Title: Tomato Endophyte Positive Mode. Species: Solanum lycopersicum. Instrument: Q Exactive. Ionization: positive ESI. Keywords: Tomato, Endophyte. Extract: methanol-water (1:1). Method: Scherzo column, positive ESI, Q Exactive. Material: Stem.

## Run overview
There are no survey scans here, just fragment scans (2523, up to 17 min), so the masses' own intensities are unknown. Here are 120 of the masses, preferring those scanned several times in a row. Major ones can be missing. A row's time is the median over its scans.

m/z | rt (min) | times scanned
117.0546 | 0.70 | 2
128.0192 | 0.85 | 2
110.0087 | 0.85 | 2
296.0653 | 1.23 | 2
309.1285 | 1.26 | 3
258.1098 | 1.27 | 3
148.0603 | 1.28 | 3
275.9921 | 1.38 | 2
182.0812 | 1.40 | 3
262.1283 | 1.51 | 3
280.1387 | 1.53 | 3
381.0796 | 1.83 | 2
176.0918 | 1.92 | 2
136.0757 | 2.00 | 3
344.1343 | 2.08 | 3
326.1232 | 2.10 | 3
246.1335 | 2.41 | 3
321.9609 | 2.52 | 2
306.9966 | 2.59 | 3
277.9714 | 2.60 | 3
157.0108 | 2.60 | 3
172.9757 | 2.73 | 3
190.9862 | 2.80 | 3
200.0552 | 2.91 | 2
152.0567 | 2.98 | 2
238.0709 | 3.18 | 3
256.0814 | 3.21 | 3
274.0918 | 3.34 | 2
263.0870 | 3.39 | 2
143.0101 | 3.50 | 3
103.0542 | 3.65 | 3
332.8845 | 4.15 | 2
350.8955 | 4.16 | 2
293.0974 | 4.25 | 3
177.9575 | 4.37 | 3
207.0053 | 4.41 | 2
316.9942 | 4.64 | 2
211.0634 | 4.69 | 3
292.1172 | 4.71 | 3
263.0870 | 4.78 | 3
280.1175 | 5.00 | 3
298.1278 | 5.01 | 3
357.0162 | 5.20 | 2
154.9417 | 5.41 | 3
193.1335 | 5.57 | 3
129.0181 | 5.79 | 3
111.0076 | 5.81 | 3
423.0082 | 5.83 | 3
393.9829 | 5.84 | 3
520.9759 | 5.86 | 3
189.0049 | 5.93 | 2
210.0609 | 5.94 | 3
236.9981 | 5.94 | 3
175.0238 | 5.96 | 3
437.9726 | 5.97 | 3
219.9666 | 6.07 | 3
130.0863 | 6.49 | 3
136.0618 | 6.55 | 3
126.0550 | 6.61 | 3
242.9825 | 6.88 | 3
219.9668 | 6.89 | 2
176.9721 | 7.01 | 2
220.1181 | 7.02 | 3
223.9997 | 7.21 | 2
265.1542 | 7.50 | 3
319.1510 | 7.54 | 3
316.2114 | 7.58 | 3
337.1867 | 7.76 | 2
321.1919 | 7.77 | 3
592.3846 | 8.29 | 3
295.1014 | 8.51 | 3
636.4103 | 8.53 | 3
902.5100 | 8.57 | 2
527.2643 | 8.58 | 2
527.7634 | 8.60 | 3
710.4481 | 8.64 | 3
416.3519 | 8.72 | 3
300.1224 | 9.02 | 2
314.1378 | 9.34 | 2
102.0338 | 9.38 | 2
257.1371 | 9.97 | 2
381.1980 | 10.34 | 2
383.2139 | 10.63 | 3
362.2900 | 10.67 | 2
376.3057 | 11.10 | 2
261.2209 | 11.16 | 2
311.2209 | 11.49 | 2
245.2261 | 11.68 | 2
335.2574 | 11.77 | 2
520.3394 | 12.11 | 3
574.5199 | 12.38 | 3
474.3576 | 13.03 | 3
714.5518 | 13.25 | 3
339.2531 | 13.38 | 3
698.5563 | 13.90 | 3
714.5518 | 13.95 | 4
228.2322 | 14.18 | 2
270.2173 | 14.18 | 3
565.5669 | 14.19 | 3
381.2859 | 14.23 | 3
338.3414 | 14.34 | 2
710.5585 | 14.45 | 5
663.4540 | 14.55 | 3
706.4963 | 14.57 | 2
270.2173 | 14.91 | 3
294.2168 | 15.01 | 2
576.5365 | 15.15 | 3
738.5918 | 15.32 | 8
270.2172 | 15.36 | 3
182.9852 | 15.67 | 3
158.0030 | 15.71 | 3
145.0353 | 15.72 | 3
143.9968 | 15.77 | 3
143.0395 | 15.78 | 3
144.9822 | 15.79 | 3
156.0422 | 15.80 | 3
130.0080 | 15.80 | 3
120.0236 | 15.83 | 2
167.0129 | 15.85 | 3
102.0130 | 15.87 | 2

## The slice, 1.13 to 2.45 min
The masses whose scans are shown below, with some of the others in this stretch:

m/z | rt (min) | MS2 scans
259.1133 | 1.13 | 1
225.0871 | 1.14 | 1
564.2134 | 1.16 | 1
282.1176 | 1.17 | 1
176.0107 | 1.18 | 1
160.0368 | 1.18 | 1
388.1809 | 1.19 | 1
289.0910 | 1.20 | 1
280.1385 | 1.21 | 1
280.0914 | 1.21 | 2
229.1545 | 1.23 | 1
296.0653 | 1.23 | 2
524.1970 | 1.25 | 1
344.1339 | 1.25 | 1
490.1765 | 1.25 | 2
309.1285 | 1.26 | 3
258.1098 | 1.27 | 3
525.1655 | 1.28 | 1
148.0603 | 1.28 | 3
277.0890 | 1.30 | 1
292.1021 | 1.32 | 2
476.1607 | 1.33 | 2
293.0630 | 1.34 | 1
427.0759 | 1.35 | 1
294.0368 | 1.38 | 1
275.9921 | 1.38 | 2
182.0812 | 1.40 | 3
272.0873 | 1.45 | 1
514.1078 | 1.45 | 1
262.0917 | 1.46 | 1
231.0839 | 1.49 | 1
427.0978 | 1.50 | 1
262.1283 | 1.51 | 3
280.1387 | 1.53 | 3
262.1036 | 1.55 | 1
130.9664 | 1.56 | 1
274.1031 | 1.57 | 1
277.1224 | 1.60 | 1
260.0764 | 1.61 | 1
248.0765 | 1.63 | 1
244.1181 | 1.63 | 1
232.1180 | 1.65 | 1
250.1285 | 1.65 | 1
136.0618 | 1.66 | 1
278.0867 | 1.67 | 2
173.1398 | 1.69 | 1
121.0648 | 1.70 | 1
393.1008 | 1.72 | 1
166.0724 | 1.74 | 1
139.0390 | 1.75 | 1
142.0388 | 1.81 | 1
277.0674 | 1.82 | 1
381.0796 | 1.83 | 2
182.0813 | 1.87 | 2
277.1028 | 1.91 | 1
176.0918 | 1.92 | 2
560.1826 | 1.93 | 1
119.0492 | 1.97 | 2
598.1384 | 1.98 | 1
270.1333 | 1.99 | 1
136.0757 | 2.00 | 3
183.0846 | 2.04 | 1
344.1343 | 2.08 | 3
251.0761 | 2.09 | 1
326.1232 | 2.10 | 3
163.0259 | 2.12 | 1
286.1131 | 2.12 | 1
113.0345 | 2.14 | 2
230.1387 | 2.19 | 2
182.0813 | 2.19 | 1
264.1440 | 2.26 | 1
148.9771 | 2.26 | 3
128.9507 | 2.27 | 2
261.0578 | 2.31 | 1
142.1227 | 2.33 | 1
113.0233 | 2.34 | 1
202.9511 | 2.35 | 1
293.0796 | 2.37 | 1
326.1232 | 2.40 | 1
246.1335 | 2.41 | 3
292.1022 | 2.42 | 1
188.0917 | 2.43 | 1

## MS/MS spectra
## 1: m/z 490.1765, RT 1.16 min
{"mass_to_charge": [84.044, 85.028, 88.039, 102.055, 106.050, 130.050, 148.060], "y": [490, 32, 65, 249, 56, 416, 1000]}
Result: Probably not a sample metabolite as such: magnesium adduct ion, MgC17H30N4O11+. Estimated probability 0.56.

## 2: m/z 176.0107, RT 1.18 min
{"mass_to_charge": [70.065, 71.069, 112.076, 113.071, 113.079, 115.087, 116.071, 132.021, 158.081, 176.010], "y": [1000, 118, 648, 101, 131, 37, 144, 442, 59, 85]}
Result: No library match. Formula: undetermined. Precursor loses CO2 to 132.021.

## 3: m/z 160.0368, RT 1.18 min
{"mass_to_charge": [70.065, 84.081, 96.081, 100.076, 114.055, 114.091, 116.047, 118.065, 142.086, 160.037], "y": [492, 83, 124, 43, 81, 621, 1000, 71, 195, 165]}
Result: The ion is C7H7NNaO2+. This scan alone may not settle the call.

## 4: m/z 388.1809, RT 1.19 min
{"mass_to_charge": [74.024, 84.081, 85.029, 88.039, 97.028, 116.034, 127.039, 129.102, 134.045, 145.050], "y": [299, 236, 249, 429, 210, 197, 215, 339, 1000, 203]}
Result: Best ion formula, uncertain: C14H30NO11+. This scan alone may not settle the call. Estimated probability 0.88.
Assigned peaks: 85.029 C4H5O2+ | 97.028 C5H5O2+ | 127.039 C6H7O3+ | 145.050 C6H9O4+

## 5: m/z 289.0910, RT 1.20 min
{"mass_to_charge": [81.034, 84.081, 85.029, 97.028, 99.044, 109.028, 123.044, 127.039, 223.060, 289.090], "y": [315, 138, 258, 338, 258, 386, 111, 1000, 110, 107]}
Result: C12H17O8+ fits the precursor's mass; [M+H]+ of C12H16O8. Structure not assigned.
Assigned peaks: 81.034 C5H5O+ | 85.029 C4H5O2+ | 97.028 C5H5O2+ | 99.044 C5H7O2+ | 109.028 C6H5O2+ | 123.044 C7H7O2+ | 127.039 C6H7O3+ | 223.060 C11H11O5+ | 289.090 precursor

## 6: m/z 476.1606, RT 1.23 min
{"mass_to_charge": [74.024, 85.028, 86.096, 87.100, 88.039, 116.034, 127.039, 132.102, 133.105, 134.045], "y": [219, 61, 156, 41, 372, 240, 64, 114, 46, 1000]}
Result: Best ion formula, uncertain: C16H30NO15+. This ion alone may not settle the call. Estimated probability 0.59.
Assigned peaks: 74.024 C2H4NO2+ | 85.028 C4H5O2+ | 86.096 C5H12N+ | 88.039 C3H6NO2+ | 116.034 C4H6NO3+ | 127.039 C6H7O3+ | 132.102 C6H14NO2+ | 134.045 C4H8NO4+

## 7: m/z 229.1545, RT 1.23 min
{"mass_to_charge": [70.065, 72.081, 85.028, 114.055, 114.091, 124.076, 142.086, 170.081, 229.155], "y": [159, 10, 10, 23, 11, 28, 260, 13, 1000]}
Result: [M]+ of C11H21N2O3; best candidate, uncertain: Tmap, CC(C(=O)N1CCCC1C(=O)[O-])[N+](C)(C)C. Estimated probability 0.69.
Assigned peaks: 70.065 C4H8N+ | 114.055 C5H8NO2+ | 114.091 C6H12NO+ | 124.076 C7H10NO+ | 142.086 C7H12NO2+ (loss of C4H9NO) | 170.081 C8H12NO3+ (loss of C3H9N) | 229.155 precursor
Possible structures for C11H20N2O3 [M]+ (probability): Tmap, CC(C(=O)N1CCCC1C(=O)[O-])[N+](C)(C)C: 69% | something else: 31%

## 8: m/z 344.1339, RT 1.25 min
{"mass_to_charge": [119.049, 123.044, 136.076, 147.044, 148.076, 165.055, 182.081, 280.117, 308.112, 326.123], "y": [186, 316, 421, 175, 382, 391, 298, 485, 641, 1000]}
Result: C15H22NO8+; most likely C15H21NO8 as [M+H]+. No structure assigned. Estimated probability 0.99. Class: Carboxylic acids and derivatives.
Assigned peaks: 119.049 C8H7O+ | 123.044 C7H7O2+ | 136.076 C8H10NO+ | 147.044 C9H7O2+ | 148.076 C9H10NO+ | 165.055 C9H9O3+ | 182.081 C9H12NO3+ | 280.117 C14H18NO5+ (loss of CH2O2 + H2O) | 308.112 C15H18NO6+ (loss of 2 H2O) | 326.123 C15H20NO7+ (loss of H2O)
Possible structures for C15H21NO8 [M+H]+ (probability): N-(1-deoxy-fructopyranos-1-yl)-tyrosine betaine, O=C(O)C(Cc1ccc(O)cc1)NCC1(O)OCC(O)C(O)C1O: 18% | N-Fructosyl tyrosine, O=C(O)C(Cc1ccc(O)cc1)NCC1(O)OC(CO)C(O)C1O: 17% | O=C(O)C(Cc1ccc(O)cc1)NCC(=O)C(O)C(O)C(O)CO: 3% | something else: 62%

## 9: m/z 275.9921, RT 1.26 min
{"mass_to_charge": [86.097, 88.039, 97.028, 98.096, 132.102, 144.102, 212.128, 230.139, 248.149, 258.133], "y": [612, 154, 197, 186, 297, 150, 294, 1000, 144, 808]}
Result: Likely inorganic or metal-containing ion. This scan alone may not settle the call. Estimated probability 0.78.

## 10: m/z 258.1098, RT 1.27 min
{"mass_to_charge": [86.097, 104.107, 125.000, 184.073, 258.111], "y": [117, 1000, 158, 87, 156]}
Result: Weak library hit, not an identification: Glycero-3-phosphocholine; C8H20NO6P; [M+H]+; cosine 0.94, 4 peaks. Ranked ion formulas (unconfirmed): C8H21NO6P+, score 0.72; C10H21KNO4+, score 0.15; C13H17NNaO3+, score 0.08. If C8H21NO6P+: fragment formulas: 184.073 C5H15NO4P+, 125.000 C2H6O4P+, 104.107 C5H14NO+, 86.097 C5H12N+.

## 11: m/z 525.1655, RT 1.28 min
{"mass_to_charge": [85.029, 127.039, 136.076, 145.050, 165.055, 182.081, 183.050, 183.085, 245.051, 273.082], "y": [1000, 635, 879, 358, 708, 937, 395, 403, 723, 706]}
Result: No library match. Formula: undetermined. Low-mass fragments fit 136.076 C8H10NO+, 127.039 C6H7O3+, 85.029 C4H5O2+. Commonly read as 136.076 (tyrosine immonium), though other structures fit.

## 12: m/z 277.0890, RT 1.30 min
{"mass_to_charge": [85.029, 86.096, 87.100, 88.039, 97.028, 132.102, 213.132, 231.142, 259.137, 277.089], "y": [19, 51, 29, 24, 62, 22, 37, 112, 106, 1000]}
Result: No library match. Formula: undetermined. Low-mass fragments fit 97.028 C5H5O2+, 88.039 C3H6NO2+, 86.096 C5H12N+, 85.029 C4H5O2+. Commonly read as 86.096 (leucine or isoleucine immonium), though other structures fit.

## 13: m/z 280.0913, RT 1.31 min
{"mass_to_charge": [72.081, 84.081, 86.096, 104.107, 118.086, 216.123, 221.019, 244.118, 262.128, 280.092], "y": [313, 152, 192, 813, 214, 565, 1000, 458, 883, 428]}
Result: [M+Na]+ of C8H20NO6P; best candidate, uncertain: Glycero-3-phosphocholine, C[N+](C)(C)CCOP(=O)([O-])OCC(O)CO. Estimated probability 0.58.
Assigned peaks: 72.081 C4H10N+ | 84.081 C5H10N+ | 86.096 C5H12N+ | 104.107 C5H14NO+ | 118.086 C5H12NO2+ | 221.019 C5H11NaO6P+ (loss of C3H9N) | 280.092 precursor
Possible structures for C8H20NO6P [M+Na]+ (probability): Glycero-3-phosphocholine, C[N+](C)(C)CCOP(=O)([O-])OCC(O)CO: 58% | beta-glycerylphosphocholine, C[N+](C)(C)CCOP(=O)([O-])OC(CO)CO: 5% | something else: 37%

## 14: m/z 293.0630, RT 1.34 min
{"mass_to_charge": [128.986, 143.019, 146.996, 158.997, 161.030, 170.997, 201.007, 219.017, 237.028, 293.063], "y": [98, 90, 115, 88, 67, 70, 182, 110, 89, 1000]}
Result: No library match. Formula: undetermined.

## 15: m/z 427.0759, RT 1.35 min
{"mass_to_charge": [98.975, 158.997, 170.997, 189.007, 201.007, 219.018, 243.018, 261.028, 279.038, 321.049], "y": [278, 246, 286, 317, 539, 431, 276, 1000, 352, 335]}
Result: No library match. Ranked ion formulas (unconfirmed): C11H25O13P2+, score 0.20; C12H19N4O11S+, score 0.09.

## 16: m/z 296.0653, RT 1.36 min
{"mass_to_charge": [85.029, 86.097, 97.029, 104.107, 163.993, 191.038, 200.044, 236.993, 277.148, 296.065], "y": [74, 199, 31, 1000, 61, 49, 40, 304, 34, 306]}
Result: Appears at about the same time as scan 13, and together they fit one molecule, C8H20NO6P, as [M+Na]+ there and [M+K]+ here. Likely Glycero-3-phosphocholine, C[N+](C)(C)CCOP(=O)([O-])OCC(O)CO (C8H20NO6P, [M+K]+). Estimated probability 0.80. Class: Glycerophospholipids. This ion alone may not settle the call.
Assigned peaks: 85.029 C4H5O2+ | 86.097 C5H12N+ | 104.107 C5H14NO+ choline | 236.993 C5H11KO6P+ from *CCOP(=O)([O-])OCC(O)CO | 296.065 precursor

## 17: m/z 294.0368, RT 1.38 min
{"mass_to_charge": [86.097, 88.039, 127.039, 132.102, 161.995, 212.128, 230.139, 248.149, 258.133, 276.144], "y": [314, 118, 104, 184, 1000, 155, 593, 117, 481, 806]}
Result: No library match. Formula: undetermined. Precursor loses C5H8O4 to 161.995. Low-mass fragments fit 127.039 C6H7O3+, 88.039 C3H6NO2+, 86.097 C5H12N+. Commonly read as 86.097 (leucine or isoleucine immonium), though other structures fit.

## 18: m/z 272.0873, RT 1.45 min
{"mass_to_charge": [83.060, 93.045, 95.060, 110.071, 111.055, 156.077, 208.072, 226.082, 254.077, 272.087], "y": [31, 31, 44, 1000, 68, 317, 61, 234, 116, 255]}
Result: Tentatively O=C(CC(O)C(=O)O)NC(Cc1cnc[nH]1)C(=O)O or a related isomer (C10H13N3O6, [M+H]+). Estimated probability 0.53. Class: Carboxylic acids and derivatives.
Assigned peaks: 95.060 C5H7N2+ | 110.071 C5H8N3+ | 111.055 C5H7N2O+ | 156.077 C6H10N3O2+ | 208.072 C9H10N3O3+ (loss of CH2O2 + H2O) | 226.082 C9H12N3O4+ (loss of CH2O2) | 254.077 C10H12N3O5+ (loss of H2O) | 272.087 precursor
Possible structures for C10H13N3O6 [M+H]+ (probability): O=C(CC(O)C(=O)O)NC(Cc1cnc[nH]1)C(=O)O: 36% | O=C(O)CC(O)C(=O)NC(Cc1cnc[nH]1)C(=O)O (in silico): 10% | something else: 54%

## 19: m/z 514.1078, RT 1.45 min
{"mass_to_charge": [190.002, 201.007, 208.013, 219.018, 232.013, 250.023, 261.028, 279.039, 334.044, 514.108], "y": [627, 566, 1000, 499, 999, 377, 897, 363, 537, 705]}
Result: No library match. Ranked ion formulas (unconfirmed): C14H30NO15P2+, score 0.17. Precursor loses C6H12O6 to 334.044, C12H20O10 to 190.002.

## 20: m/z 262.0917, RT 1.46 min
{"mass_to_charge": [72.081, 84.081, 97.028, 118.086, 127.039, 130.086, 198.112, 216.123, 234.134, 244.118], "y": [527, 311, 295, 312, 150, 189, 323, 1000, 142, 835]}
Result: The ion is C10H16NO7+. Estimated probability 0.94.
Assigned peaks: 72.081 C4H10N+ | 84.081 C5H10N+ | 97.028 C5H5O2+ | 118.086 C5H12NO2+ | 127.039 C6H7O3+ | 130.086 C6H12NO2+

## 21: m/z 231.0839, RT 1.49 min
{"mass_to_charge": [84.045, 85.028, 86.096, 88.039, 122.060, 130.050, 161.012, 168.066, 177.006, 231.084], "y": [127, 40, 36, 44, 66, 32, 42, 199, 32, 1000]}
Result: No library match. Formula: undetermined. Low-mass fragments fit 122.060 C7H8NO+, 88.039 C3H6NO2+, 84.045 C4H6NO+. Commonly read as 84.045 (glutamate or glutamine fragment), though other structures fit.

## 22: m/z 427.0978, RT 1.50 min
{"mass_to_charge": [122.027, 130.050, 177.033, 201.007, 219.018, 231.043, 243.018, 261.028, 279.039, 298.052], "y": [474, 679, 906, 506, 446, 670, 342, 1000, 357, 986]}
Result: Likely metal adduct ion. Estimated probability 0.59.

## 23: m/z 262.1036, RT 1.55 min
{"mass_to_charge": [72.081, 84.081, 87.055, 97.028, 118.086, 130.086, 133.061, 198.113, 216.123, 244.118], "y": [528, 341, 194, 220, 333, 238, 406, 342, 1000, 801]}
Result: C9H16N3O6+; most likely C9H15N3O6 as [M+H]+. No structure assigned. Estimated probability 0.78.
Assigned peaks: 72.081 C4H10N+ | 84.081 C5H10N+ | 87.055 C3H7N2O+ | 97.028 C5H5O2+ | 118.086 C5H12NO2+ | 130.086 C6H12NO2+ | 133.061 C4H9N2O3+

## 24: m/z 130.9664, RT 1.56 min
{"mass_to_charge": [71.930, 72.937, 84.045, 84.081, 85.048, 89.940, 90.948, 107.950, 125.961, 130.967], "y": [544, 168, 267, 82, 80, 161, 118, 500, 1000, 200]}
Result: Likely inorganic or metal-containing ion. Estimated probability 0.80.

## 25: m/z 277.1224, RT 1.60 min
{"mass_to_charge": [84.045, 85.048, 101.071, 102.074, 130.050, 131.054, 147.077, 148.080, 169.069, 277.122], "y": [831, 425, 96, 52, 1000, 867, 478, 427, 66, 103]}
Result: Likely gamma-Glutamylglutamine, NC(=O)CCC(NC(=O)CCC(N)C(=O)O)C(=O)O or a close isomer (C10H17N3O6, [M+H]+). What was isolated is the M+1 isotope of that ion. Estimated probability 0.71.

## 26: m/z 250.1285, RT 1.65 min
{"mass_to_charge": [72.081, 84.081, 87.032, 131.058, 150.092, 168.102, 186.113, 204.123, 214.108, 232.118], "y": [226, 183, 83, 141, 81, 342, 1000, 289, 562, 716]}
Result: C10H20NO6+; most likely C10H19NO6 as [M+H]+. No structure assigned. Estimated probability 0.98. Class: Carboxylic acids and derivatives.
Assigned peaks: 72.081 C4H10N+ | 84.081 C5H10N+ | 150.092 C9H12NO+ | 168.102 C9H14NO2+ | 186.113 C9H16NO3+ (loss of CH2O2 + H2O) | 204.123 C9H18NO4+ (loss of CH2O2) | 214.108 C10H16NO4+ (loss of 2 H2O) | 232.118 C10H18NO5+ (loss of H2O)
Possible structures for C10H19NO6 [M+H]+ (probability): CC(C)C(NCC1(O)OCC(O)C1O)C(=O)O (in silico): 14% | CC(C)C(NCC(=O)C(O)C(O)CO)C(=O)O: 13% | O=C(O)CCCCNCC1(O)OCC(O)C1O: 4% | something else: 69%

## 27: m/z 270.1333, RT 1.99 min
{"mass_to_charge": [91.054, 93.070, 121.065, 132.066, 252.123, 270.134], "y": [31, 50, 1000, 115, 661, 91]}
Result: C13H20NO5+; most likely C13H19NO5 as [M+H]+. No structure assigned. Estimated probability 0.93. Class: Phenols.
Assigned peaks: 93.070 C7H9+ | 121.065 C8H9O+ | 132.066 C5H10NO3+ | 252.123 C13H18NO4+ (loss of H2O) | 270.134 precursor

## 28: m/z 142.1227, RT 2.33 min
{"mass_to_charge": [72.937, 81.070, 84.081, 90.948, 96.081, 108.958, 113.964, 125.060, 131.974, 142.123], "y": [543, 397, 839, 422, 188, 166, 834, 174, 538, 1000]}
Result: C8H16NO+; most likely C8H15NO as [M+H]+. No structure assigned.

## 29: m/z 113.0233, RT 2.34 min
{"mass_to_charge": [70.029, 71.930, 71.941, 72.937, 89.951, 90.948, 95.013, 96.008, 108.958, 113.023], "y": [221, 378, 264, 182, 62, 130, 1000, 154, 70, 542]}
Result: [M+H]+ of C5H4O3; best candidate, uncertain: 2-Furoic acid, O=C(O)c1ccco1.

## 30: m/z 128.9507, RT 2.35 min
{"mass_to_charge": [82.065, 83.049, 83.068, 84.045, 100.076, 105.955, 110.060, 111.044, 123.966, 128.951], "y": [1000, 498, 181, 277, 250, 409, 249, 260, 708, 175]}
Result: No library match. Formula: undetermined.

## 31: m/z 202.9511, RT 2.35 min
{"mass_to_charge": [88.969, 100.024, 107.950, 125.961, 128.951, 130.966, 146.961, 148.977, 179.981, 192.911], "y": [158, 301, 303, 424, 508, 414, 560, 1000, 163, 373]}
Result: Likely inorganic or metal-containing ion. Estimated probability 0.80.

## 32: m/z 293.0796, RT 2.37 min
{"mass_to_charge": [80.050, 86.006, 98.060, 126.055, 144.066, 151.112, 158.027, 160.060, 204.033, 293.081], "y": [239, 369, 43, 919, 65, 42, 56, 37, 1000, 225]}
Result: C10H17N2O6S+; most likely C10H16N2O6S as [M+H]+. No structure assigned. Estimated probability 0.79.
Assigned peaks: 80.050 C5H6N+ | 86.006 C3H4NS+ | 98.060 C5H8NO+ | 126.055 C6H8NO2+ | 144.066 C6H10NO3+ | 151.112 C10H15O+ | 158.027 C6H8NO2S+ | 204.033 C7H10NO4S+ (loss of C3H7NO2) | 293.081 precursor
Possible structures for C10H16N2O6S [M+H]+ (probability): NC(CSC1CC(C(=O)O)NC(C(=O)O)C1)C(=O)O (in silico): 16% | NC(CSC1CC(C(=O)O)NCC1C(=O)O)C(=O)O (in silico): 4% | something else: 80%

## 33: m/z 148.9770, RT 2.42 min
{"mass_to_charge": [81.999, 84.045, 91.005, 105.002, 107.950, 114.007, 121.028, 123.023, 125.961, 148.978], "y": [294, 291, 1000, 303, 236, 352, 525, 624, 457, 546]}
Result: Probably not a sample metabolite as such: iron adduct ion, FeC2H7NO3+. This scan alone may not settle the call. Estimated probability 0.95.

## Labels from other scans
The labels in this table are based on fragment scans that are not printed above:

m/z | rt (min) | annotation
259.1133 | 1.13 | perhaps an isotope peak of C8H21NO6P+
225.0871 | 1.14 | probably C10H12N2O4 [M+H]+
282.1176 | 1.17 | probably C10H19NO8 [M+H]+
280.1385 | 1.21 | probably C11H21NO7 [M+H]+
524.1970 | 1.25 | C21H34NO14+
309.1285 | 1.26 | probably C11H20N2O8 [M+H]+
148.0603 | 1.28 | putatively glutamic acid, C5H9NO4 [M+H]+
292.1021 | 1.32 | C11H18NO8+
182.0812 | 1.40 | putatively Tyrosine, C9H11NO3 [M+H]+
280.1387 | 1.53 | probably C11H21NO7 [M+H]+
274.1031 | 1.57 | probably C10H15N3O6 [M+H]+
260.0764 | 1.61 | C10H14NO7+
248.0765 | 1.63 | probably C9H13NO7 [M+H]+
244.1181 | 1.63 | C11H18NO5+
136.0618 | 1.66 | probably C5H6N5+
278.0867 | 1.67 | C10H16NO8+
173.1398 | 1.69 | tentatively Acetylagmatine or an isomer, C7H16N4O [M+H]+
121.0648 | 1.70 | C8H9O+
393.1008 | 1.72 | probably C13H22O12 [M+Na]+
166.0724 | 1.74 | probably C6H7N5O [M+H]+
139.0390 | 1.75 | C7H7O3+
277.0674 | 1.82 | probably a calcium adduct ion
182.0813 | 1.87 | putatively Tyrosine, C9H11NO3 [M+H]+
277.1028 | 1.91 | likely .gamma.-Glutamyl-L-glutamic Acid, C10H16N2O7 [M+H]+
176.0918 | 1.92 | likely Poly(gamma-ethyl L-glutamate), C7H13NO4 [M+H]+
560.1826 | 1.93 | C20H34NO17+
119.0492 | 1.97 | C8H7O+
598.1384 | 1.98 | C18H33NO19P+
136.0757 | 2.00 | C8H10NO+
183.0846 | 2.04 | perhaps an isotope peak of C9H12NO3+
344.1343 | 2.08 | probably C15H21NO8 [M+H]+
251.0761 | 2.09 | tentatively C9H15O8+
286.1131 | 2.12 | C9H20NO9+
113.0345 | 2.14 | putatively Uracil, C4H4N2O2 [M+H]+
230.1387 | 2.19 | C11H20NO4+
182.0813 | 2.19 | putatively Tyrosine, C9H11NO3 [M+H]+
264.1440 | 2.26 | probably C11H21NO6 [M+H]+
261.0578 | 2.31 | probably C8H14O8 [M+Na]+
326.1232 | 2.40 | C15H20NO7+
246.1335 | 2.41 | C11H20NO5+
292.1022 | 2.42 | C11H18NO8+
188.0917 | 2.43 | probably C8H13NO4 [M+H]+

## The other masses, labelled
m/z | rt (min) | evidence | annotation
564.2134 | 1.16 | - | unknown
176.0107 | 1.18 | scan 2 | unknown
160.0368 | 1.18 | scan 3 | probably C7H7NNaO2+
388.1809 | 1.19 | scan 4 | tentatively C14H30NO11+
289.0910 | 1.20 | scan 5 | probably C12H16O8 [M+H]+
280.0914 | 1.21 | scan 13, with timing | probably [M+Na]+ of the molecule that gives 296.0653 (likely Glycero-3-phosphocholine)
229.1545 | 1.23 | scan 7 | tentatively Tmap, C11H21N2O3 [M]+
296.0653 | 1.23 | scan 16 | likely Glycero-3-phosphocholine, C8H20NO6P [M+K]+
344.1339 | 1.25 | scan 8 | probably C15H21NO8 [M+H]+
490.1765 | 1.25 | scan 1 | probably a magnesium adduct ion
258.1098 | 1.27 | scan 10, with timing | probably [M+H]+ of the molecule that gives 296.0653 (likely Glycero-3-phosphocholine)
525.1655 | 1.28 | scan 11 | unknown
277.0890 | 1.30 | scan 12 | unknown
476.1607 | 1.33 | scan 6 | tentatively C16H30NO15+
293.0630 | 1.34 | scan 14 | unknown
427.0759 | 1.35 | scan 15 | unknown
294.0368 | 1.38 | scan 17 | unknown
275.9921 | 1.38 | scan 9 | probably an inorganic or metal-containing ion
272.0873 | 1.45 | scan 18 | tentatively O=C(CC(O)C(=O)O)NC(Cc1cnc[nH]1)C(=O)O or an isomer, C10H13N3O6 [M+H]+
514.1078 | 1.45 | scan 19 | unknown
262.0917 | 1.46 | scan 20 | C10H16NO7+
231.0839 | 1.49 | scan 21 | unknown
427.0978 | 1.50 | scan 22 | probably a metal adduct ion
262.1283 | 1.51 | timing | probably [M+H-H2O]+ of the molecule that gives 280.1387 (C11H21NO7)
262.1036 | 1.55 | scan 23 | probably C9H15N3O6 [M+H]+
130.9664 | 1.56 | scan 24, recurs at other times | probably an inorganic or metal-containing ion (perhaps background, or a peak's tail)
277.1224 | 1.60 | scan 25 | perhaps an isotope peak of C10H18N3O6+
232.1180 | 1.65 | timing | probably [M+H-H2O]+ of the molecule that gives 250.1285 (C10H19NO6)
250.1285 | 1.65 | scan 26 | probably C10H19NO6 [M+H]+
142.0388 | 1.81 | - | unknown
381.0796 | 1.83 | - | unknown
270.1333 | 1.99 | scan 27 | probably C13H19NO5 [M+H]+
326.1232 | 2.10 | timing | probably [M+H-H2O]+ of the molecule that gives 344.1343 (C15H21NO8)
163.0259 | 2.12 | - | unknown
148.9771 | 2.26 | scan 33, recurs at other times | probably an iron adduct ion (perhaps background, or a peak's tail)
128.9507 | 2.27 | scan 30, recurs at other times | unknown (perhaps background, or a peak's tail)
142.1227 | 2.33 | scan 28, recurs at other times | probably C8H15NO [M+H]+ (perhaps background, or a peak's tail)
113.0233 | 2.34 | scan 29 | tentatively 2-Furoic acid, C5H4O3 [M+H]+
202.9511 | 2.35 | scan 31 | probably an inorganic or metal-containing ion
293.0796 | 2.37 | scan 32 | probably C10H16N2O6S [M+H]+

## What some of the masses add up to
- At 1.23 min, 3 masses probably come from one molecule, likely Glycero-3-phosphocholine (C8H20NO6P): 296.0653 [M+K]+, 258.1098 [M+H]+ and 280.0914 [M+Na]+.
- At 1.53 min, 2 masses probably come from one molecule, C11H21NO7: 280.1387 [M+H]+ and 262.1283 [M+H-H2O]+.
- At 1.65 min, 2 masses probably come from one molecule, C10H19NO6: 250.1285 [M+H]+ and 232.1180 [M+H-H2O]+.
- At 2.08 min, 2 masses probably come from one molecule, C15H21NO8: 344.1343 [M+H]+ and 326.1232 [M+H-H2O]+.